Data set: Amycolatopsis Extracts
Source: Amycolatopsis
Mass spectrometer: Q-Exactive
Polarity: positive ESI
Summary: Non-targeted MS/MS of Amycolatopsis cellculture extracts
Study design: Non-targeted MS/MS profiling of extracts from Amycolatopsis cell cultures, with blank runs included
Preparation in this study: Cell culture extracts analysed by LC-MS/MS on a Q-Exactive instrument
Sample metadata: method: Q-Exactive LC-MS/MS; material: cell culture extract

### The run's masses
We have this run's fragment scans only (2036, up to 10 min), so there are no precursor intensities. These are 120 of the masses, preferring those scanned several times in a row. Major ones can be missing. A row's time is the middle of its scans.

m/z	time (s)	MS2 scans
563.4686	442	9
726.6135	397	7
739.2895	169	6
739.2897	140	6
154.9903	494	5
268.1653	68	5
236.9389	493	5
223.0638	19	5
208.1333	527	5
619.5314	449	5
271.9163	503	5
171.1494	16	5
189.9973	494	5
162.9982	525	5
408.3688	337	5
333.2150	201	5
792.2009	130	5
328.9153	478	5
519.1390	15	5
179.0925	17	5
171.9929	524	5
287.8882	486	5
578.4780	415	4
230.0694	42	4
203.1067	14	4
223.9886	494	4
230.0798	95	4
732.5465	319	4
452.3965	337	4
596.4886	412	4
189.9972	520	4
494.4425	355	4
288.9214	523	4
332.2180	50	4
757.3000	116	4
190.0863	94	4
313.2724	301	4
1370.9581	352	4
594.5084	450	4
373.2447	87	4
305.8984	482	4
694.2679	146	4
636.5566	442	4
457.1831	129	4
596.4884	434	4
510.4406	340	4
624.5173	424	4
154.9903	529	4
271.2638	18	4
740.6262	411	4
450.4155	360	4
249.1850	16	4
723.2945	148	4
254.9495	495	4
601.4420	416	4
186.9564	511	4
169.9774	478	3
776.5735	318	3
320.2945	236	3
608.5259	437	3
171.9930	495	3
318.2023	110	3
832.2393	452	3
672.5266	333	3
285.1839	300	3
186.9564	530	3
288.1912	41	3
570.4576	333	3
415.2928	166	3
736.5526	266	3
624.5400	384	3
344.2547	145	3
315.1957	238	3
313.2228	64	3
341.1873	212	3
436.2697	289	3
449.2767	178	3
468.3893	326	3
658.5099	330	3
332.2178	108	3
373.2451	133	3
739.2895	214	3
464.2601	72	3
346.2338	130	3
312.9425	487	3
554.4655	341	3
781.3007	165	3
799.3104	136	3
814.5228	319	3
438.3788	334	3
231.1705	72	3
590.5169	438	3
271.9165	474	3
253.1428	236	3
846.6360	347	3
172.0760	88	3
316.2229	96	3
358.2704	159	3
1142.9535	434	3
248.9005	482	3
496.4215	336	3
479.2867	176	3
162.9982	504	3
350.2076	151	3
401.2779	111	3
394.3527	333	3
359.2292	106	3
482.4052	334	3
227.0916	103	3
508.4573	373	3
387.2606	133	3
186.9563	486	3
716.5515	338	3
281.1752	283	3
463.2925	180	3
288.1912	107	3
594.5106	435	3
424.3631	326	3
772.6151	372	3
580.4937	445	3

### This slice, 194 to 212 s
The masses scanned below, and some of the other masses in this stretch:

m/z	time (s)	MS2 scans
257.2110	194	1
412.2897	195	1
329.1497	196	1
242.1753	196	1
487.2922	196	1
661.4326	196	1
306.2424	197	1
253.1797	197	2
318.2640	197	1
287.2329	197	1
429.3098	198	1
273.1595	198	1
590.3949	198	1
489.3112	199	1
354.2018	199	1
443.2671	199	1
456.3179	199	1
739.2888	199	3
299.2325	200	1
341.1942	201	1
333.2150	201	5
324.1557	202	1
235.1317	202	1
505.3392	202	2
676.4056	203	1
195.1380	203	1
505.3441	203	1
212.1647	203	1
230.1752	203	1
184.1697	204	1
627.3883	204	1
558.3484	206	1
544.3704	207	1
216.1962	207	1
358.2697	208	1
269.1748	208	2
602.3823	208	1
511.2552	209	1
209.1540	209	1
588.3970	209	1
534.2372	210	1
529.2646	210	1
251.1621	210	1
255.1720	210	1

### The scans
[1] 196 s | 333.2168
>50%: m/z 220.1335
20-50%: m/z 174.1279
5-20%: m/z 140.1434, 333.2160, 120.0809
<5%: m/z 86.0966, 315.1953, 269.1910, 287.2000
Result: Best formula C19H28N2O3 as [M+H]+; not identified further.
Assigned peaks:
m/z 86.0966 C5H12N+
m/z 120.0809 C8H10N+
m/z 140.1434 C9H18N+
m/z 174.1279 C12H16N+
m/z 220.1335 C13H18NO2+
m/z 333.2160 precursor

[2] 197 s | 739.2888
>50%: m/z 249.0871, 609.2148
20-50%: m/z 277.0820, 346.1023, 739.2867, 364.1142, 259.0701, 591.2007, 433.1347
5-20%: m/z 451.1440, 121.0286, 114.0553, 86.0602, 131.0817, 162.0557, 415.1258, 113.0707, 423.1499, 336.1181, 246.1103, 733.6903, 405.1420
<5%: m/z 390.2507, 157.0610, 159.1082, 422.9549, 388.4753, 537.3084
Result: [M+H]+ of C30H42N8O14; a weak lead is Amychelin, O=CN(O)CCCC(NC(=O)C(CO)NC(=O)C(CO)NC(=O)C(CO)NC(=O)C1COC(c2ccccc2O)=N1)C(=O)NC1CCCN(O)C1=O or something close to it. Confidence 0.52. Class: Carboxylic acids and derivatives.
Assigned peaks:
m/z 86.0602 C4H8NO+
m/z 113.0707 C5H9N2O+
m/z 114.0553 C5H8NO2+
m/z 121.0286 C7H5O2+
m/z 131.0817 C5H11N2O2+
m/z 157.0610 C6H9N2O3+
m/z 162.0557 C9H8NO2+
m/z 246.1103 C10H12N7O+
m/z 249.0871 C12H13N2O4+
m/z 591.2007 C20H31N8O13+
m/z 739.2867 precursor
Ranked candidates for C30H42N8O14 [M+H]+:
Amychelin, O=CN(O)CCCC(NC(=O)C(CO)NC(=O)C(CO)NC(=O)C(CO)NC(=O)C1COC(c2ccccc2O)=N1)C(=O)NC1CCCN(O)C1=O: 42%
not listed: 58%

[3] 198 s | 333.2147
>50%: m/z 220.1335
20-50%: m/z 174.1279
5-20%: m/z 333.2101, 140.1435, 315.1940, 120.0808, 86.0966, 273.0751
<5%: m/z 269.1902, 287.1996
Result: Small ions: 140.1435 C9H18N+, 120.0808 C8H10N+, 86.0966 C5H12N+.

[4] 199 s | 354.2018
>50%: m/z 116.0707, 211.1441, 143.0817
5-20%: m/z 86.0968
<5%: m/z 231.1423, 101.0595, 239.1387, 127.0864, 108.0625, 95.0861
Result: Best ion formula, uncertain: C17H28N3O5+. A better scan would help confirm this. Confidence 0.72.
Assigned peaks:
m/z 86.0968 C5H12N+
m/z 116.0707 C5H10NO2+
m/z 143.0817 C6H11N2O2+
m/z 211.1441 C11H19N2O2+

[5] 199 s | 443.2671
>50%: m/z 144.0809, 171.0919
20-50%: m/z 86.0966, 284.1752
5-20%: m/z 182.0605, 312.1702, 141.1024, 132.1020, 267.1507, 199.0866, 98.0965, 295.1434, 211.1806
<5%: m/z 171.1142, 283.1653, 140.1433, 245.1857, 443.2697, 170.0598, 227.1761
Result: Best ion formula, uncertain: C24H35N4O4+. A better scan would help confirm this. Confidence 0.65.
Assigned peaks:
m/z 86.0966 C5H12N+
m/z 98.0965 C6H12N+
m/z 132.1020 C6H14NO2+
m/z 141.1024 C7H13N2O+
m/z 144.0809 C10H10N+
m/z 171.0919 C11H11N2+
m/z 182.0605 C12H8NO+
m/z 199.0866 C12H11N2O+
m/z 211.1806 C12H23N2O+
m/z 267.1507 C17H19N2O+
m/z 284.1752 C17H22N3O+
m/z 295.1434 C18H19N2O2+
m/z 312.1702 C18H22N3O2+
m/z 443.2697 precursor

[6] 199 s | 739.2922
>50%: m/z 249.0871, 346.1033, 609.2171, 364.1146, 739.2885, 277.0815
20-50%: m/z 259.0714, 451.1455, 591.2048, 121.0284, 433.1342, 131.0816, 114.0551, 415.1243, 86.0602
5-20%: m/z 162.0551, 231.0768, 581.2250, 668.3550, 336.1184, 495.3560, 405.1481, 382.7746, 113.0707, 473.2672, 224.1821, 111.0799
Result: [M+H]+ of C30H42N8O14; a weak lead is Amychelin, O=CN(O)CCCC(NC(=O)C(CO)NC(=O)C(CO)NC(=O)C(CO)NC(=O)C1COC(c2ccccc2O)=N1)C(=O)NC1CCCN(O)C1=O or something close to it. Confidence 0.52.
Assigned peaks:
m/z 86.0602 C4H8NO+
m/z 111.0799 C7H11O+
m/z 113.0707 C5H9N2O+
m/z 114.0551 C5H8NO2+
m/z 121.0284 C7H5O2+
m/z 131.0816 C5H11N2O2+
m/z 162.0551 C9H8NO2+
m/z 231.0768 C12H11N2O3+
m/z 249.0871 C12H13N2O4+
m/z 259.0714 C13H11N2O4+
m/z 277.0815 C13H13N2O5+
m/z 336.1184 C15H18N3O6+
m/z 739.2885 precursor
Ranked candidates for C30H42N8O14 [M+H]+:
Amychelin, O=CN(O)CCCC(NC(=O)C(CO)NC(=O)C(CO)NC(=O)C(CO)NC(=O)C1COC(c2ccccc2O)=N1)C(=O)NC1CCCN(O)C1=O: 42%
not listed: 58%

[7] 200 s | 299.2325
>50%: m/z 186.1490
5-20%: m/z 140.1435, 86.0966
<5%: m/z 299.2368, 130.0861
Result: Level 4: C16H30N2O3 | [M+H]+.
Assigned peaks:
m/z 86.0966 C5H12N+
m/z 140.1435 C9H18N+
m/z 186.1490 C10H20NO2+

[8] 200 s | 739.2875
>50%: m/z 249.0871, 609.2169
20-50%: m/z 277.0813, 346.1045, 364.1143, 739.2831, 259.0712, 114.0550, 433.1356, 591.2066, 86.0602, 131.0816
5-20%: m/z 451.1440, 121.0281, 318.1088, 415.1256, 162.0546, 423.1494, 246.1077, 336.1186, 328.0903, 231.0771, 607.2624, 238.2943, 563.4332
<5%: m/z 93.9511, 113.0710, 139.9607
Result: [M+H]+ of C30H42N8O14; a weak lead is Amychelin, O=CN(O)CCCC(NC(=O)C(CO)NC(=O)C(CO)NC(=O)C(CO)NC(=O)C1COC(c2ccccc2O)=N1)C(=O)NC1CCCN(O)C1=O or something close to it. Confidence 0.52.
Assigned peaks:
m/z 86.0602 C4H8NO+
m/z 113.0710 C5H9N2O+
m/z 114.0550 C5H8NO2+
m/z 121.0281 C7H5O2+
m/z 131.0816 C5H11N2O2+
m/z 162.0546 C9H8NO2+
m/z 231.0771 C12H11N2O3+
m/z 246.1077 C9H16N3O5+
m/z 249.0871 C12H13N2O4+
m/z 259.0712 C13H11N2O4+
m/z 277.0813 C13H13N2O5+
m/z 336.1186 C15H18N3O6+
m/z 739.2831 precursor
Ranked candidates for C30H42N8O14 [M+H]+:
Amychelin, O=CN(O)CCCC(NC(=O)C(CO)NC(=O)C(CO)NC(=O)C(CO)NC(=O)C1COC(c2ccccc2O)=N1)C(=O)NC1CCCN(O)C1=O: 42%
not listed: 58%

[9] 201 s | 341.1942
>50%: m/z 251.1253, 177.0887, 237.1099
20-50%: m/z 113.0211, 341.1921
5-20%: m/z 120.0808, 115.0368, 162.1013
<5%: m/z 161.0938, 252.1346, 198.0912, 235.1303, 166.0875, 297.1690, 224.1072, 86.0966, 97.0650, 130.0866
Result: Best ion formula, uncertain: C21H26NO3+. The selected precursor is its M+1 isotope peak.

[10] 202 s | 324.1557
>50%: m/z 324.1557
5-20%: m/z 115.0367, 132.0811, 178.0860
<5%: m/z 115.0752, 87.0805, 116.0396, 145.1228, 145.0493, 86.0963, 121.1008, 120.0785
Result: Small ions: 145.1228 C8H17O2+, 132.0811 C9H10N+, 121.1008 C9H13+, 87.0805 C5H11O+, 86.0963 C5H12N+.

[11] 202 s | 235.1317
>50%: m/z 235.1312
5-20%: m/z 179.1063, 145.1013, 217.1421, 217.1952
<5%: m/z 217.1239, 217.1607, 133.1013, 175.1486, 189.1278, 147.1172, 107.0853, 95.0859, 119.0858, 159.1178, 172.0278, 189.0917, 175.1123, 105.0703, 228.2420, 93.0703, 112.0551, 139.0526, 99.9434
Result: Best ion formula, uncertain: C12H20NaO3+. This ion alone may not settle the call. Confidence 0.80.
Assigned peaks:
m/z 93.0703 C7H9+
m/z 95.0859 C7H11+
m/z 105.0703 C8H9+
m/z 107.0853 C8H11+
m/z 119.0858 C9H11+
m/z 133.1013 C10H13+
m/z 145.1013 C11H13+
m/z 147.1172 C11H15+
m/z 159.1178 C12H15+
m/z 175.1123 C12H15O+
m/z 179.1063 C11H15O2+
m/z 235.1312 precursor

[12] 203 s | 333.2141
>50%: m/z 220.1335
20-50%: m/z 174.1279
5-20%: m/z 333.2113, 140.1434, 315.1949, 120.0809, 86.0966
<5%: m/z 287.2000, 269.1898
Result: Small ions: 140.1434 C9H18N+, 120.0809 C8H10N+, 86.0966 C5H12N+.

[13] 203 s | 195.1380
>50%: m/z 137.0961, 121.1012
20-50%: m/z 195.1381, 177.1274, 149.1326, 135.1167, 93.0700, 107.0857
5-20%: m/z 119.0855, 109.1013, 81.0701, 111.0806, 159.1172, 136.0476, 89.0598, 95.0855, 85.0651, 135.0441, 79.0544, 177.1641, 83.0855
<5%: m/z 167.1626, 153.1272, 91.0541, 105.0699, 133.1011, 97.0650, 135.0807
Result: Ion formula C12H19O2+; adduct and structure open. Confidence 1.00.
Assigned peaks:
m/z 79.0544 C6H7+
m/z 81.0701 C6H9+
m/z 83.0855 C6H11+
m/z 85.0651 C5H9O+
m/z 91.0541 C7H7+
m/z 93.0700 C7H9+
m/z 95.0855 C7H11+
m/z 105.0699 C8H9+ (C4H10O2 lost)
m/z 107.0857 C8H11+ (C4H8O2 lost)
m/z 109.1013 C8H13+ (C4H6O2 lost)
m/z 111.0806 C7H11O+ (C5H8O lost)
m/z 119.0855 C9H11+ (C3H8O2 lost)
m/z 121.1012 C9H13+ (C3H6O2 lost)
m/z 135.1167 C10H15+ (C2H4O2 lost)
m/z 137.0961 C9H13O+ (C3H6O lost)
m/z 149.1326 C11H17+ (CH2O2 lost)
m/z 153.1272 C10H17O+ (C2H2O lost)
m/z 159.1172 C12H15+ (2 H2O lost)
m/z 177.1274 C12H17O+ (H2O lost)
m/z 195.1381 precursor
Ranked candidates for C12H18O2 [M+H]+:
3,4,4-trimethyl-5-(2-oxopropyl)cyclohex-2-en-1-one, CC(=O)CC1CC(=O)C=C(C)C1(C)C: 11%
7,7-dimethyl-1-(2-oxopropyl)bicyclo[2.2.1]heptan-2-one, CC(=O)CC12CCC(CC1=O)C2(C)C: 7%
not listed: 82%

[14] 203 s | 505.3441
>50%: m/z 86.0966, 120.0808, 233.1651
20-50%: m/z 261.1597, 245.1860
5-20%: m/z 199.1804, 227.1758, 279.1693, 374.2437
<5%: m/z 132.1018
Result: Small ions: 120.0808 C8H10N+, 86.0966 C5H12N+. Formula candidates: C32H45N2O3+ 0.14.

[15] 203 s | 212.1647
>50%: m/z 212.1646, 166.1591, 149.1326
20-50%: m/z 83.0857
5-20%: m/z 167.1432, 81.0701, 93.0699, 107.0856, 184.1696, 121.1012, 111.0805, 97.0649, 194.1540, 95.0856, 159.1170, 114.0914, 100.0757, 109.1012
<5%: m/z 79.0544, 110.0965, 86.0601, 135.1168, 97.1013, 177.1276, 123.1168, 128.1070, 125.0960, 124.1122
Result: Ion formula C12H22NO2+; adduct and structure open. Confidence 1.00.
Assigned peaks:
m/z 79.0544 C6H7+
m/z 81.0701 C6H9+
m/z 83.0857 C6H11+
m/z 86.0601 C4H8NO+
m/z 93.0699 C7H9+
m/z 95.0856 C7H11+
m/z 97.0649 C6H9O+
m/z 97.1013 C7H13+
m/z 100.0757 C5H10NO+
m/z 107.0856 C8H11+
m/z 109.1012 C8H13+
m/z 110.0965 C7H12N+
m/z 111.0805 C7H11O+
m/z 114.0914 C6H12NO+ (C6H10O lost)
m/z 121.1012 C9H13+ (C3H9NO2 lost)
m/z 123.1168 C9H15+ (C3H7NO2 lost)
m/z 128.1070 C7H14NO+ (C5H8O lost)
m/z 135.1168 C10H15+ (C2H7NO2 lost)
m/z 149.1326 C11H17+ (CH5NO2 lost)
m/z 159.1170 C12H15+ (2 H2O + NH3 lost)
m/z 166.1591 C11H20N+ (CH2O2 lost)
m/z 167.1432 C11H19O+ (CH3NO lost)
m/z 177.1276 C12H17O+ (H2O + NH3 lost)
m/z 184.1696 C11H22NO+ (CO lost)
m/z 194.1540 C12H20NO+ (H2O lost)
m/z 212.1646 precursor

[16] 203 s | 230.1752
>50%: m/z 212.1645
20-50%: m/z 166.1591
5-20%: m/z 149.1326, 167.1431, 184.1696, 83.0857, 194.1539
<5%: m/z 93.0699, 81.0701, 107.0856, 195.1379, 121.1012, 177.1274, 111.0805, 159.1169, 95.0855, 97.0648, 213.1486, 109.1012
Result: Ion C12H24NO3+, likely [M+H]+ of C12H23NO3; structure open. Confidence 0.98.
Assigned peaks:
m/z 81.0701 C6H9+
m/z 83.0857 C6H11+
m/z 93.0699 C7H9+
m/z 107.0856 C8H11+
m/z 149.1326 C11H17+
m/z 166.1591 C11H20N+ (CH2O2 + H2O lost)
m/z 167.1431 C11H19O+ (CH5NO2 lost)
m/z 184.1696 C11H22NO+ (CH2O2 lost)
m/z 194.1539 C12H20NO+ (2 H2O lost)
m/z 212.1645 C12H22NO2+ (H2O lost)
Ranked candidates for C12H23NO3 [M+H]+:
12-amino-12-oxododecanoic acid, NC(=O)CCCCCCCCCCC(=O)O (in silico): 21%
not listed: 79%

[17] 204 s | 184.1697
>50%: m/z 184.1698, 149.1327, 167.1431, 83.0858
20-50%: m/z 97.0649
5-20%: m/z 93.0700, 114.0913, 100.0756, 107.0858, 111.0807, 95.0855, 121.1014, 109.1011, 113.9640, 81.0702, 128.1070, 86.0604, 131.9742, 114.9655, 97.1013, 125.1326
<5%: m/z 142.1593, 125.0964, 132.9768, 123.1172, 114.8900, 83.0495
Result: Ion formula C11H22NO+; adduct and structure open. Confidence 1.00.
Assigned peaks:
m/z 81.0702 C6H9+
m/z 83.0858 C6H11+
m/z 86.0604 C4H8NO+ (C7H14 lost)
m/z 93.0700 C7H9+
m/z 95.0855 C7H11+ (C4H11NO lost)
m/z 97.0649 C6H9O+ (C5H13N lost)
m/z 97.1013 C7H13+ (C4H9NO lost)
m/z 100.0756 C5H10NO+ (C6H12 lost)
m/z 107.0858 C8H11+
m/z 109.1011 C8H13+ (C3H9NO lost)
m/z 111.0807 C7H11O+ (C4H11N lost)
m/z 114.0913 C6H12NO+ (C5H10 lost)
m/z 121.1014 C9H13+
m/z 123.1172 C9H15+ (C2H7NO lost)
m/z 125.0964 C8H13O+ (C3H9N lost)
m/z 125.1326 C9H17+ (C2H5NO lost)
m/z 128.1070 C7H14NO+ (C4H8 lost)
m/z 142.1593 C9H20N+ (C2H2O lost)
m/z 149.1327 C11H17+ (H2O + NH3 lost)
m/z 167.1431 C11H19O+ (NH3 lost)
m/z 184.1698 precursor

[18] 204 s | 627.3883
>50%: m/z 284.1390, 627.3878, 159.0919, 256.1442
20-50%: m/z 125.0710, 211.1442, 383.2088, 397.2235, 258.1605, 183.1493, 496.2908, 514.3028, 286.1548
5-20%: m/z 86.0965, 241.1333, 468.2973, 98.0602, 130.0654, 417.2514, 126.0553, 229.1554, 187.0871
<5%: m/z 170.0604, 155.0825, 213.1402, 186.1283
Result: Ion C33H51N6O6+, likely [M+H]+ of C33H50N6O6; structure open. Confidence 0.77.
Assigned peaks:
m/z 86.0965 C5H12N+
m/z 98.0602 C5H8NO+
m/z 125.0710 C6H9N2O+
m/z 126.0553 C6H8NO2+
m/z 130.0654 C9H8N+
m/z 159.0919 C10H11N2+
m/z 170.0604 C11H8NO+
m/z 183.1493 C10H19N2O+
m/z 187.0871 C11H11N2O+
m/z 211.1442 C11H19N2O2+
m/z 229.1554 C11H21N2O3+
m/z 241.1333 C15H17N2O+
m/z 256.1442 C15H18N3O+
m/z 258.1605 C15H20N3O+
m/z 284.1390 C16H18N3O2+
m/z 286.1548 C16H20N3O2+
m/z 383.2088 C21H27N4O3+
m/z 397.2235 C22H29N4O3+
m/z 468.2973 C26H38N5O3+
m/z 496.2908 C27H38N5O4+
m/z 514.3028 C27H40N5O5+
m/z 627.3878 precursor
Ranked candidates for C33H50N6O6 [M+H]+:
CC(C)CC(N)C(=O)N1CCCC1C(=O)NC(Cc1c[nH]c2ccccc12)C(=O)NC(C(=O)NC(CC(C)C)C(=O)O)C(C)C (in silico): 10%
CCC(C)C(NC(=O)C(NC(=O)C(Cc1c[nH]c2ccccc12)NC(=O)C1CCCN1)C(C)C)C(=O)NC(CC(C)C)C(=O)O: 10%
not listed: 80%

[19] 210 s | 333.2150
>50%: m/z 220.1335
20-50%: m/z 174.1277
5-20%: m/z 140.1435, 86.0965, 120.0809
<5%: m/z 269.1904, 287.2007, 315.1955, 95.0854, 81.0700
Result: Small ions: 140.1435 C9H18N+, 120.0809 C8H10N+, 86.0965 C5H12N+.

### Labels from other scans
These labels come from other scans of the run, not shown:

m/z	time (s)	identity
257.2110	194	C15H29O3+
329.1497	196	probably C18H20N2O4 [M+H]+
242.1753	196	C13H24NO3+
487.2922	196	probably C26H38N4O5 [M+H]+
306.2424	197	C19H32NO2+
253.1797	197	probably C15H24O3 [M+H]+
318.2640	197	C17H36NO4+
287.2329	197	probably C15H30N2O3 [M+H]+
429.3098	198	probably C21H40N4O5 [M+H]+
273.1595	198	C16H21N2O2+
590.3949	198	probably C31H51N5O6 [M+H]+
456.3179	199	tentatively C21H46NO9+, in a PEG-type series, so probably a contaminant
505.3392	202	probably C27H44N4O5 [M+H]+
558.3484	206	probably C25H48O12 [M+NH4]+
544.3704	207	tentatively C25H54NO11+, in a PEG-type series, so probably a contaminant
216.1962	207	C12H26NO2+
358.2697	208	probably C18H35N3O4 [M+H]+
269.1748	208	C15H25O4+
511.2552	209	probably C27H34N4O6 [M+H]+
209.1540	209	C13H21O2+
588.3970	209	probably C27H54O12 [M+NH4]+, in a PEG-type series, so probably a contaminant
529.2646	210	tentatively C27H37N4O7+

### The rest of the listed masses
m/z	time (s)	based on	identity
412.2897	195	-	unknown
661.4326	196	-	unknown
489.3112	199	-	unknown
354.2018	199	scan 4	tentatively C17H28N3O5+
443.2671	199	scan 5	tentatively C24H35N4O4+
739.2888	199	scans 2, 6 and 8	tentatively Amychelin or an isomer, C30H42N8O14 [M+H]+
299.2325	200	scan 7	probably C16H30N2O3 [M+H]+
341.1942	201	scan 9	perhaps an isotope peak of C21H26NO3+
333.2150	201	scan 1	probably C19H28N2O3 [M+H]+
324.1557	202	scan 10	unknown
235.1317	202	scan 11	tentatively C12H20NaO3+
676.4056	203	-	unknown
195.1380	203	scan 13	C12H19O2+
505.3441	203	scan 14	unknown
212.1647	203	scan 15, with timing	probably [M+H-H2O]+ of the molecule that gives 230.1752 (C12H23NO3)
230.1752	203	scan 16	probably C12H23NO3 [M+H]+
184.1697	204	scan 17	C11H22NO+
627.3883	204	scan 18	probably C33H50N6O6 [M+H]+
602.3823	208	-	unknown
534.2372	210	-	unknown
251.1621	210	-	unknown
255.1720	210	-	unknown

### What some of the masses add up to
- At 203 s, 2 masses probably come from one molecule, C12H23NO3: 230.1752 [M+H]+ and 212.1647 [M+H-H2O]+.